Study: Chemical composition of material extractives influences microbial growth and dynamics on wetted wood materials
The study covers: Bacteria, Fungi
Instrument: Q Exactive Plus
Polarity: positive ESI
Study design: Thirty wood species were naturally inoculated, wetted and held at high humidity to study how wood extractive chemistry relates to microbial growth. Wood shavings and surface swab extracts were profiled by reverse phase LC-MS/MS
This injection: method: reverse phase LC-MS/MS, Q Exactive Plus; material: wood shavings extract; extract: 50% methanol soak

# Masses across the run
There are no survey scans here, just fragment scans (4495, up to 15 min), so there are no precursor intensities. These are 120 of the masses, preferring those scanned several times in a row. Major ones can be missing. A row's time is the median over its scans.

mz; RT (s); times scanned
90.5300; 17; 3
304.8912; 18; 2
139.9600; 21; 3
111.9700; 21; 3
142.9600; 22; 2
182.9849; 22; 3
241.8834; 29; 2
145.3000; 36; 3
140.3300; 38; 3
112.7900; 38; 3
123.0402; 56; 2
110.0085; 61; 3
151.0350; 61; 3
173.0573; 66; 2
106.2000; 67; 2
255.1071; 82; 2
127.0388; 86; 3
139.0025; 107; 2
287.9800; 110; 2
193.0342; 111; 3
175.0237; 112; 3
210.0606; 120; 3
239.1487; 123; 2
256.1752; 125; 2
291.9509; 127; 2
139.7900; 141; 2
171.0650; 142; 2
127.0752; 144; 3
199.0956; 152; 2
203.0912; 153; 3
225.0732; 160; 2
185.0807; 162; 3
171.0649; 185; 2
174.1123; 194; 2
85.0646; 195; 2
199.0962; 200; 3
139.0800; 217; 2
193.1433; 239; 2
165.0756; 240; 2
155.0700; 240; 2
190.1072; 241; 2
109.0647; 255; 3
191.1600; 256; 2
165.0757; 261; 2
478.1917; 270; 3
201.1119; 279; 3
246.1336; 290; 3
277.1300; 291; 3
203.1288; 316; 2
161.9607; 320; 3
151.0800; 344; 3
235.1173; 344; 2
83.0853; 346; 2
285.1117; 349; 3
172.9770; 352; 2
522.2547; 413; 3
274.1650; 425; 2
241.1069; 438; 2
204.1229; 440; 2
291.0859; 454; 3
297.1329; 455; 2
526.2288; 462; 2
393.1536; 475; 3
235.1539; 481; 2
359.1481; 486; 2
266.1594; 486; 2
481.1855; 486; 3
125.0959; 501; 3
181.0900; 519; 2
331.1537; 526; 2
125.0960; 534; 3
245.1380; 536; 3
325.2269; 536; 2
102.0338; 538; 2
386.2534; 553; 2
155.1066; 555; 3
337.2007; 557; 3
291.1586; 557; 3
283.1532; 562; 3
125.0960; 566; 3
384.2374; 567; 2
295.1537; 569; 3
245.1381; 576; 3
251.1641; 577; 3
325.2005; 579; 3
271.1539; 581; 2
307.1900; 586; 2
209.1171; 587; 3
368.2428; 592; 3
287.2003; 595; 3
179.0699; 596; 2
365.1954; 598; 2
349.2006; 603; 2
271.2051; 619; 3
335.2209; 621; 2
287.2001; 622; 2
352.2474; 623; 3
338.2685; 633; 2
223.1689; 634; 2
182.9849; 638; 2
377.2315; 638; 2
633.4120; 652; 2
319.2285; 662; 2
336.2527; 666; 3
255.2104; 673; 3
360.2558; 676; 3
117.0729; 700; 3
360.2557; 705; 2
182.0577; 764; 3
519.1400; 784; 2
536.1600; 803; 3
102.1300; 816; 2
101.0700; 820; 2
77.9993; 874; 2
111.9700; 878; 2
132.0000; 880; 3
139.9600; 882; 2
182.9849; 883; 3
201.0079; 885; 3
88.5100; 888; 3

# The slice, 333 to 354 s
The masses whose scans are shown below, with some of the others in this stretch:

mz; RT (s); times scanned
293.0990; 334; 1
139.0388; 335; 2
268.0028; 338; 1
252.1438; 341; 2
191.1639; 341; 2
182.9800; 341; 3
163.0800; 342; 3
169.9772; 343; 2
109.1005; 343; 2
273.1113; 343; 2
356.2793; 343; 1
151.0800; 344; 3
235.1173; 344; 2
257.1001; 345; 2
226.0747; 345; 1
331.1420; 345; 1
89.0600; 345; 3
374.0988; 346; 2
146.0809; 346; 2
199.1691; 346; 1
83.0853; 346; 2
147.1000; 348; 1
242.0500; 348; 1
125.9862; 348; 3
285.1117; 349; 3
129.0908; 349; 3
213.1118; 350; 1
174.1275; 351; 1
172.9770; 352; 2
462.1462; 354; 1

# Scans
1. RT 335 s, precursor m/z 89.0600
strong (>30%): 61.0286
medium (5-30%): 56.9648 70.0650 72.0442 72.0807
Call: Losses from the precursor: C2H4 to 61.0286. Fragments with one fitting formula: 61.0286 C2H5O2+.

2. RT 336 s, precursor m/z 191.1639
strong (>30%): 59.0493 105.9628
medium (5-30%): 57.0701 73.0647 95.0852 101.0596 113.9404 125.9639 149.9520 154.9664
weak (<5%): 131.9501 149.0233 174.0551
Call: Likely formula C10H22O3 ([M+H]+, ion C10H23O3+). (p = 0.81).
Chance of each structure for C10H22O3 [M+H]+: 1-(1-butoxypropan-2-yloxy)propan-2-ol, CCCCOCC(C)OCC(C)O (0.18); 2-(2-butoxypropoxy)propan-1-ol, CCCCOC(C)COC(C)CO (0.05); something else (0.77)
Peak assignments: m/z 57.0701 C4H9+ (loss of C6H14O3); m/z 59.0493 C3H7O+ (loss of C7H16O2); m/z 73.0647 C4H9O+ (loss of C6H14O2); m/z 95.0852 C7H11+; m/z 101.0596 C5H9O2+

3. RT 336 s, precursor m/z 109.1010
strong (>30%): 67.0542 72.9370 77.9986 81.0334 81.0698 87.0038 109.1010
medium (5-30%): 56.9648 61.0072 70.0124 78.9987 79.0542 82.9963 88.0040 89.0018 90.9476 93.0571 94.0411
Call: Ion formula probably C8H13+.

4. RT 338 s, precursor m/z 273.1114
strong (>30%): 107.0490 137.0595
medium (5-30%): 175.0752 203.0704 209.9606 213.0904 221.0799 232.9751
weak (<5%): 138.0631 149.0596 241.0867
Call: Ion formula C16H17O4+; adduct and structure open. (p = 1.00).
Peak assignments: m/z 107.0490 C7H7O+ (loss of C9H10O3); m/z 137.0595 C8H9O2+ (loss of C8H8O2); m/z 149.0596 C9H9O2+ (loss of C7H8O2); m/z 175.0752 C11H11O2+ (loss of C5H6O2); m/z 203.0704 C12H11O3+ (loss of C4H6O); m/z 213.0904 C14H13O2+ (loss of C2H4O2); m/z 221.0799 C12H13O4+ (loss of C4H4)

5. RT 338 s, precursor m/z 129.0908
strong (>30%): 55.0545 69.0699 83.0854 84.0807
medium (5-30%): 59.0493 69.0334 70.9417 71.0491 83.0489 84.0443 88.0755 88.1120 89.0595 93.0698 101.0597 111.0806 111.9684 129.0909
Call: Losses from the precursor: H2O to 111.0806, CH2O2 to 83.0854, C2H6O to 83.0489, C2H4O2 to 69.0699. Fragments with one fitting formula: 111.0806 C7H11O+, 101.0597 C5H9O2+, 89.0595 C4H9O2+, 88.0755 C4H10NO+, 84.0807 C5H10N+, 84.0443 C4H6NO+, 83.0854 C6H11+, 83.0489 C5H7O+, 71.0491 C4H7O+, 69.0699 C5H9+, 69.0334 C4H5O+, 59.0493 C3H7O+, 55.0545 C4H7+. Often a marker: 84.0807 (lysine or pipecolate immonium); isomers are possible.

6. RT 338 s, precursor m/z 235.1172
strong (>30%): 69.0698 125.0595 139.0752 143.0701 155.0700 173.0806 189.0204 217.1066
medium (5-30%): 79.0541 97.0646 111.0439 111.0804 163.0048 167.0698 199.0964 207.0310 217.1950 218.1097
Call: Likely formula C10H18O6 ([M+H]+, ion C10H19O6+). (p = 1.00).
Chance of each structure for C10H18O6 [M+H]+: 7-(2,3-dihydroxypropoxy)-7-oxoheptanoic acid, O=C(O)CCCCCC(=O)OCC(O)CO (in silico) (0.07); O=C(O)CCCCCC(=O)OC(CO)CO (in silico) (0.03); something else (0.90)
Peak assignments: m/z 69.0698 C5H9+ (loss of C5H10O6); m/z 79.0541 C6H7+; m/z 97.0646 C6H9O+ (loss of C4H10O5); m/z 111.0439 C6H7O2+; m/z 111.0804 C7H11O+ (loss of C3H8O5); m/z 125.0595 C7H9O2+; m/z 139.0752 C8H11O2+; m/z 143.0701 C7H11O3+ (loss of C3H8O3); m/z 155.0700 C8H11O3+; m/z 167.0698 C9H11O3+; m/z 173.0806 C8H13O4+ (loss of C2H6O2); m/z 199.0964 C10H15O4+ (loss of 2 H2O); m/z 217.1066 C10H17O5+ (loss of H2O)

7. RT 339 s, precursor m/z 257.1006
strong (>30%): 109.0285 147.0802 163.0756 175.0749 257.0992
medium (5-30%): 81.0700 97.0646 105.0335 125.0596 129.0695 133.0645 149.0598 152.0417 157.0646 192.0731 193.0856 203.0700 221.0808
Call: Comes out with scan 6, and together they fit one molecule, C10H18O6, as [M+H]+ there and [M+Na]+ here. From this scan alone: Candidate ion formulas, none certain: C12H17O6+, score 0.40. Losses from the precursor: 3 H2O to 203.0700, CH2O2 + H2O to 193.0856, C5H8O4 to 125.0596, C6H8O6 to 81.0700. Fragments with one fitting formula: 129.0695 C10H9+, 125.0596 C7H9O2+, 109.0285 C6H5O2+, 97.0646 C6H9O+, 81.0700 C6H9+.

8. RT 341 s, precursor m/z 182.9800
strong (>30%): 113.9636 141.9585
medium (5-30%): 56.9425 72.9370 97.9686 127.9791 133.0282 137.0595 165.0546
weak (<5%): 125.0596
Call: Reads as inorganic or metal-containing ion. (p = 0.80)

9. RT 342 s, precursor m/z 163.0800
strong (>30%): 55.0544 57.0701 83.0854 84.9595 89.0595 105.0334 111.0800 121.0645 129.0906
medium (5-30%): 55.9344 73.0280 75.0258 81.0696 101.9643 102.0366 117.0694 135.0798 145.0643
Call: Fragments with one fitting formula: 129.0906 C7H13O2+, 89.0595 C4H9O2+, 83.0854 C6H11+, 73.0280 C3H5O2+, 57.0701 C4H9+, 55.0544 C4H7+. Often a marker: 89.0595 (polyethylene glycol unit); isomers are possible.

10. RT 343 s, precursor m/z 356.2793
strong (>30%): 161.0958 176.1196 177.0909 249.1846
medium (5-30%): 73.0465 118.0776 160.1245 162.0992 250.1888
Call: Tentatively 1,4-bis(2-tert-butylperoxypropan-2-yl)benzene, CC(C)(C)OOC(C)(C)c1ccc(C(C)(C)OOC(C)(C)C)cc1 (C20H34O4, [M+NH4]+). (p = 0.57).
Chance of each structure for C20H34O4 [M+NH4]+: 1,4-bis(2-tert-butylperoxypropan-2-yl)benzene, CC(C)(C)OOC(C)(C)c1ccc(C(C)(C)OOC(C)(C)C)cc1 (0.57); something else (0.43)
Peak assignments: m/z 118.0776 C9H10+•; m/z 161.0958 C11H13O+; m/z 176.1196 C12H16O+•; m/z 177.0909 C11H13O2+

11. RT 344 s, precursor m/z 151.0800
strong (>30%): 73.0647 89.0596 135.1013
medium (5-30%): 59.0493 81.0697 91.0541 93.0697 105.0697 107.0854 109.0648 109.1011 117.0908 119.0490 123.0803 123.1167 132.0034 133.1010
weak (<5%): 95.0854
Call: Fragments with one fitting formula: 117.0908 C6H13O2+, 89.0596 C4H9O2+, 73.0647 C4H9O+, 59.0493 C3H7O+. Often a marker: 89.0596 (polyethylene glycol unit); isomers are possible.

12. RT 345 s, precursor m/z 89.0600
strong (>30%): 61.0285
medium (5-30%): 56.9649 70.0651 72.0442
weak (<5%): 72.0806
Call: Likely Ethyl acetate, CCOC(C)=O (C4H8O2, [M+H]+). (p = 0.73).
Chance of each structure for C4H8O2 [M+H]+: Ethyl acetate, CCOC(C)=O (0.73); something else (0.27)
Peak assignments: m/z 61.0285 C2H5O2+ (loss of C2H4)

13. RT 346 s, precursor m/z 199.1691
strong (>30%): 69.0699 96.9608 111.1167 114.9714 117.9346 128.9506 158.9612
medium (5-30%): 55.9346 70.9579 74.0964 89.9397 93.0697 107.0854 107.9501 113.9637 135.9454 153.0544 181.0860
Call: Likely formula C12H22O2 ([M+H]+, ion C12H23O2+). Much of the strong signal is not assigned to this ion.

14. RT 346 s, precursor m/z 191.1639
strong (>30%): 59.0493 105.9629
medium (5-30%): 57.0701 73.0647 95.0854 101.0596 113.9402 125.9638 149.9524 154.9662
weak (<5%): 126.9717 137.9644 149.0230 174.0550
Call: Likely formula C10H22O3 ([M+H]+, ion C10H23O3+). (p = 0.81).
Chance of each structure for C10H22O3 [M+H]+: 1-(1-butoxypropan-2-yloxy)propan-2-ol, CCCCOCC(C)OCC(C)O (0.18); 2-(2-butoxypropoxy)propan-1-ol, CCCCOC(C)COC(C)CO (0.05); something else (0.77)
Peak assignments: m/z 57.0701 C4H9+ (loss of C6H14O3); m/z 59.0493 C3H7O+ (loss of C7H16O2); m/z 73.0647 C4H9O+ (loss of C6H14O2); m/z 95.0854 C7H11+; m/z 101.0596 C5H9O2+

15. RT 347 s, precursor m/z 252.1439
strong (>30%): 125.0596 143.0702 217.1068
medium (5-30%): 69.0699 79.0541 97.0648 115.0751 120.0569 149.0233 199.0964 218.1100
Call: Appears at about the same time as scan 6, and together they fit one molecule, C10H18O6, as [M+H]+ there and [M+NH4]+ here. The ion is then C10H22NO6+.
Peak assignments: m/z 69.0699 C5H9+ (loss of C5H13NO6); m/z 79.0541 C6H7+; m/z 97.0648 C6H9O+; m/z 115.0751 C6H11O2+ (loss of C4H11NO4); m/z 125.0596 C7H9O2+; m/z 143.0702 C7H11O3+; m/z 199.0964 C10H15O4+ (loss of 2 H2O + NH3); m/z 217.1068 C10H17O5+ (loss of H2O + NH3)

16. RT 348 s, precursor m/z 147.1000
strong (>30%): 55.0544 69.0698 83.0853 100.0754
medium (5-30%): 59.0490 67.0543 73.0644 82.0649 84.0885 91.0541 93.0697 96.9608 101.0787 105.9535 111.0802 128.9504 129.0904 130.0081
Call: Fragments with one fitting formula: 100.0754 C5H10NO+, 83.0853 C6H11+, 82.0649 C5H8N+, 73.0644 C4H9O+, 69.0698 C5H9+, 59.0490 C3H7O+, 55.0544 C4H7+.

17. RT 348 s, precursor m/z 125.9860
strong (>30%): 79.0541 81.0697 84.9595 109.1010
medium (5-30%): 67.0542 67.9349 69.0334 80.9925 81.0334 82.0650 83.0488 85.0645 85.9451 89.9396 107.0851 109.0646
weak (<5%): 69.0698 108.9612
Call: Unassigned.

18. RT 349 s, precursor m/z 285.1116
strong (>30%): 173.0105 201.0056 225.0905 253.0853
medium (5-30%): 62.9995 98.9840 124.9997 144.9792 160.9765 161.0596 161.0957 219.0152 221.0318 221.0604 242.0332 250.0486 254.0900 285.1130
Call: Likely formula C17H16O4 ([M+H]+, ion C17H17O4+).

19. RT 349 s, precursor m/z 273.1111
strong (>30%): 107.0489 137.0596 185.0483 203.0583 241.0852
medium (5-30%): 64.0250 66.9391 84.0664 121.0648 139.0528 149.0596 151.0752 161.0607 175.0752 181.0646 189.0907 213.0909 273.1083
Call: Ion formula probably C16H17O4+. (p = 0.79).
Peak assignments: m/z 107.0489 C7H7O+ (loss of C9H10O3); m/z 121.0648 C8H9O+ (loss of C8H8O3); m/z 137.0596 C8H9O2+ (loss of C8H8O2); m/z 149.0596 C9H9O2+ (loss of C7H8O2); m/z 151.0752 C9H11O2+ (loss of C7H6O2); m/z 175.0752 C11H11O2+ (loss of C5H6O2); m/z 181.0646 C13H9O+ (loss of C3H8O3); m/z 189.0907 C12H13O2+ (loss of C4H4O2); m/z 213.0909 C14H13O2+ (loss of C2H4O2); m/z 241.0852 C15H13O3+ (loss of CH4O)

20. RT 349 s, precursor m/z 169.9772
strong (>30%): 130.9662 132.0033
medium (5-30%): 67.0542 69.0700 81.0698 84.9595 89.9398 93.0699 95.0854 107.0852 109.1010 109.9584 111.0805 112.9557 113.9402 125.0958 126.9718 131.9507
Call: Probably not a sample metabolite as such: iron adduct ion, FeC4H6N2O2+. (p = 0.97)

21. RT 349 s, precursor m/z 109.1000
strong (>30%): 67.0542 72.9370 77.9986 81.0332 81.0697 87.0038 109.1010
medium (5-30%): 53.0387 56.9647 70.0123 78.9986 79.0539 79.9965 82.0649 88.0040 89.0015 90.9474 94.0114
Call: Losses from the precursor: C2H4 to 81.0697, C3H6 to 67.0542. Fragments with one fitting formula: 81.0697 C6H9+, 79.0539 C6H7+, 67.0542 C5H7+, 53.0387 C4H5+.

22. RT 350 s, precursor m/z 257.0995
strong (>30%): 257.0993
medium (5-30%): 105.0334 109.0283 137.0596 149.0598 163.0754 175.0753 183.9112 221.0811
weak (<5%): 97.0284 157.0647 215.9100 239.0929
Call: Appears at about the same time as scan 6, and together they fit one molecule, C10H18O6, as [M+H]+ there and [M+Na]+ here. So this ion is probably C10H18NaO6+.

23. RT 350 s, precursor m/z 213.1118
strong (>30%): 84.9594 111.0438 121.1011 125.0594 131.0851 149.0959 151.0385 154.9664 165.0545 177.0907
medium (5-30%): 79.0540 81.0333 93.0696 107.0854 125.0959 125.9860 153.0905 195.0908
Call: Likely formula C11H16O4 ([M+H]+, ion C11H17O4+). (p = 0.91).
Peak assignments: m/z 79.0540 C6H7+ (loss of C5H10O4); m/z 81.0333 C5H5O+ (loss of C6H12O3); m/z 93.0696 C7H9+ (loss of C4H8O4); m/z 107.0854 C8H11+ (loss of C3H6O4); m/z 111.0438 C6H7O2+ (loss of C5H10O2); m/z 121.1011 C9H13+ (loss of C2H4O4); m/z 125.0594 C7H9O2+ (loss of C4H8O2); m/z 125.0959 C8H13O+ (loss of C3H4O3); m/z 131.0851 C10H11+; m/z 149.0959 C10H13O+ (loss of CH2O2 + H2O); m/z 151.0385 C8H7O3+; m/z 153.0905 C9H13O2+ (loss of C2H4O2); m/z 165.0545 C9H9O3+; m/z 177.0907 C11H13O2+ (loss of 2 H2O)

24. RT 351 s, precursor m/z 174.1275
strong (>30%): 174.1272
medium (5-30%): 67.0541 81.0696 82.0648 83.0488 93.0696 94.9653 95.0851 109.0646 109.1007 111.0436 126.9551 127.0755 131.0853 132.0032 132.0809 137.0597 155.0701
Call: Ion formula probably C12H16N+. A better scan would help confirm this.

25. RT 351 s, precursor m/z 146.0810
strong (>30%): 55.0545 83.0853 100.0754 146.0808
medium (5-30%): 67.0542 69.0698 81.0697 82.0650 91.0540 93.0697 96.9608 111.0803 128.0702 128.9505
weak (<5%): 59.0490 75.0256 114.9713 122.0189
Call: Likely formula C6H11NO3 ([M+H]+, ion C6H12NO3+). (p = 0.85). Likely class: Carboxylic acids and derivatives.
Peak assignments: m/z 55.0545 C4H7+ (loss of C2H5NO3); m/z 59.0490 C3H7O+ (loss of C3H5NO2); m/z 67.0542 C5H7+ (loss of CH5NO3); m/z 69.0698 C5H9+ (loss of CH3NO3); m/z 82.0650 C5H8N+ (loss of CH2O2 + H2O); m/z 100.0754 C5H10NO+ (loss of CH2O2); m/z 128.0702 C6H10NO2+ (loss of H2O); m/z 146.0808 C6H12NO3+ (precursor)

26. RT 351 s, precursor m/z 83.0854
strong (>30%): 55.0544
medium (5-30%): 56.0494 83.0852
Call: Ion formula C6H11+; adduct and structure open. (p = 0.99).
Peak assignments: m/z 55.0544 C4H7+ (loss of C2H4); m/z 83.0852 C6H11+ (precursor)

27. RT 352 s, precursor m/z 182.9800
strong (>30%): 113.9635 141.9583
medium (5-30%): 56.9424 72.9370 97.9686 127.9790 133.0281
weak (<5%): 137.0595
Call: Reads as inorganic or metal-containing ion. (p = 0.80)

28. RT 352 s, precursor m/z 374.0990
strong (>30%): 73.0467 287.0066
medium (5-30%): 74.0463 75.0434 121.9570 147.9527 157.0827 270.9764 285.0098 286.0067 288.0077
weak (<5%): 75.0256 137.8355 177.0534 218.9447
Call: Reads as metal adduct ion. (p = 0.53)

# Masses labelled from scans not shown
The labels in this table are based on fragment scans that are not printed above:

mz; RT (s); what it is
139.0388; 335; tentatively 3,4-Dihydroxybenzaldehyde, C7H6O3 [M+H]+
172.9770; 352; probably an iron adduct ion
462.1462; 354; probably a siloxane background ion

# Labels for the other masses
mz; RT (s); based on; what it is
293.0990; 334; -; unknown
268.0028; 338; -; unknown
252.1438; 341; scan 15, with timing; probably [M+NH4]+ of the molecule that gives 235.1173 (C10H18O6)
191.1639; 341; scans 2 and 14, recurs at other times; probably C10H22O3 [M+H]+ (perhaps background, or a peak's tail)
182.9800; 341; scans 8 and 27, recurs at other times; probably an inorganic or metal-containing ion (perhaps background, or a peak's tail)
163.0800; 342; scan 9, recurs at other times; unknown (perhaps background, or a peak's tail)
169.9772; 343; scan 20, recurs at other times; probably an iron adduct ion (perhaps background, or a peak's tail)
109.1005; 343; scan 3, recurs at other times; tentatively C8H13+ (perhaps background, or a peak's tail)
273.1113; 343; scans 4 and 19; C16H17O4+
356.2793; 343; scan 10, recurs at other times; tentatively 1,4-bis(2-tert-butylperoxypropan-2-yl)benzene, C20H34O4 [M+NH4]+, usually a lab contaminant (perhaps background, or a peak's tail)
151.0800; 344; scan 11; unknown
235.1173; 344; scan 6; probably C10H18O6 [M+H]+
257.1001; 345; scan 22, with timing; probably [M+Na]+ of the molecule that gives 235.1173 (C10H18O6)
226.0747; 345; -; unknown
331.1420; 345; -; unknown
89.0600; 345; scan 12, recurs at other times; likely Ethyl acetate, C4H8O2 [M+H]+, usually a lab contaminant (perhaps background, or a peak's tail)
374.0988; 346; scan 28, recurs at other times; probably a metal adduct ion (perhaps background, or a peak's tail)
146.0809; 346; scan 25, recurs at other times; probably C6H11NO3 [M+H]+ (perhaps background, or a peak's tail)
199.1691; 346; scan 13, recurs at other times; probably C12H22O2 [M+H]+ (the spectrum may be mixed) (perhaps background, or a peak's tail)
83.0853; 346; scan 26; C6H11+
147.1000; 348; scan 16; unknown
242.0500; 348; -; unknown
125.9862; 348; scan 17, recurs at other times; unknown (perhaps background, or a peak's tail)
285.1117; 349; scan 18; probably C17H16O4 [M+H]+
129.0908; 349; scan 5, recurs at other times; unknown (perhaps background, or a peak's tail)
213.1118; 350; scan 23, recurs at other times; probably C11H16O4 [M+H]+ (perhaps background, or a peak's tail)
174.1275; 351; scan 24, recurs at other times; tentatively C12H16N+ (perhaps background, or a peak's tail)

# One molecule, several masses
- At 344 s, 3 masses probably come from one molecule, C10H18O6: 235.1173 [M+H]+, 257.1001 [M+Na]+ and 252.1438 [M+NH4]+.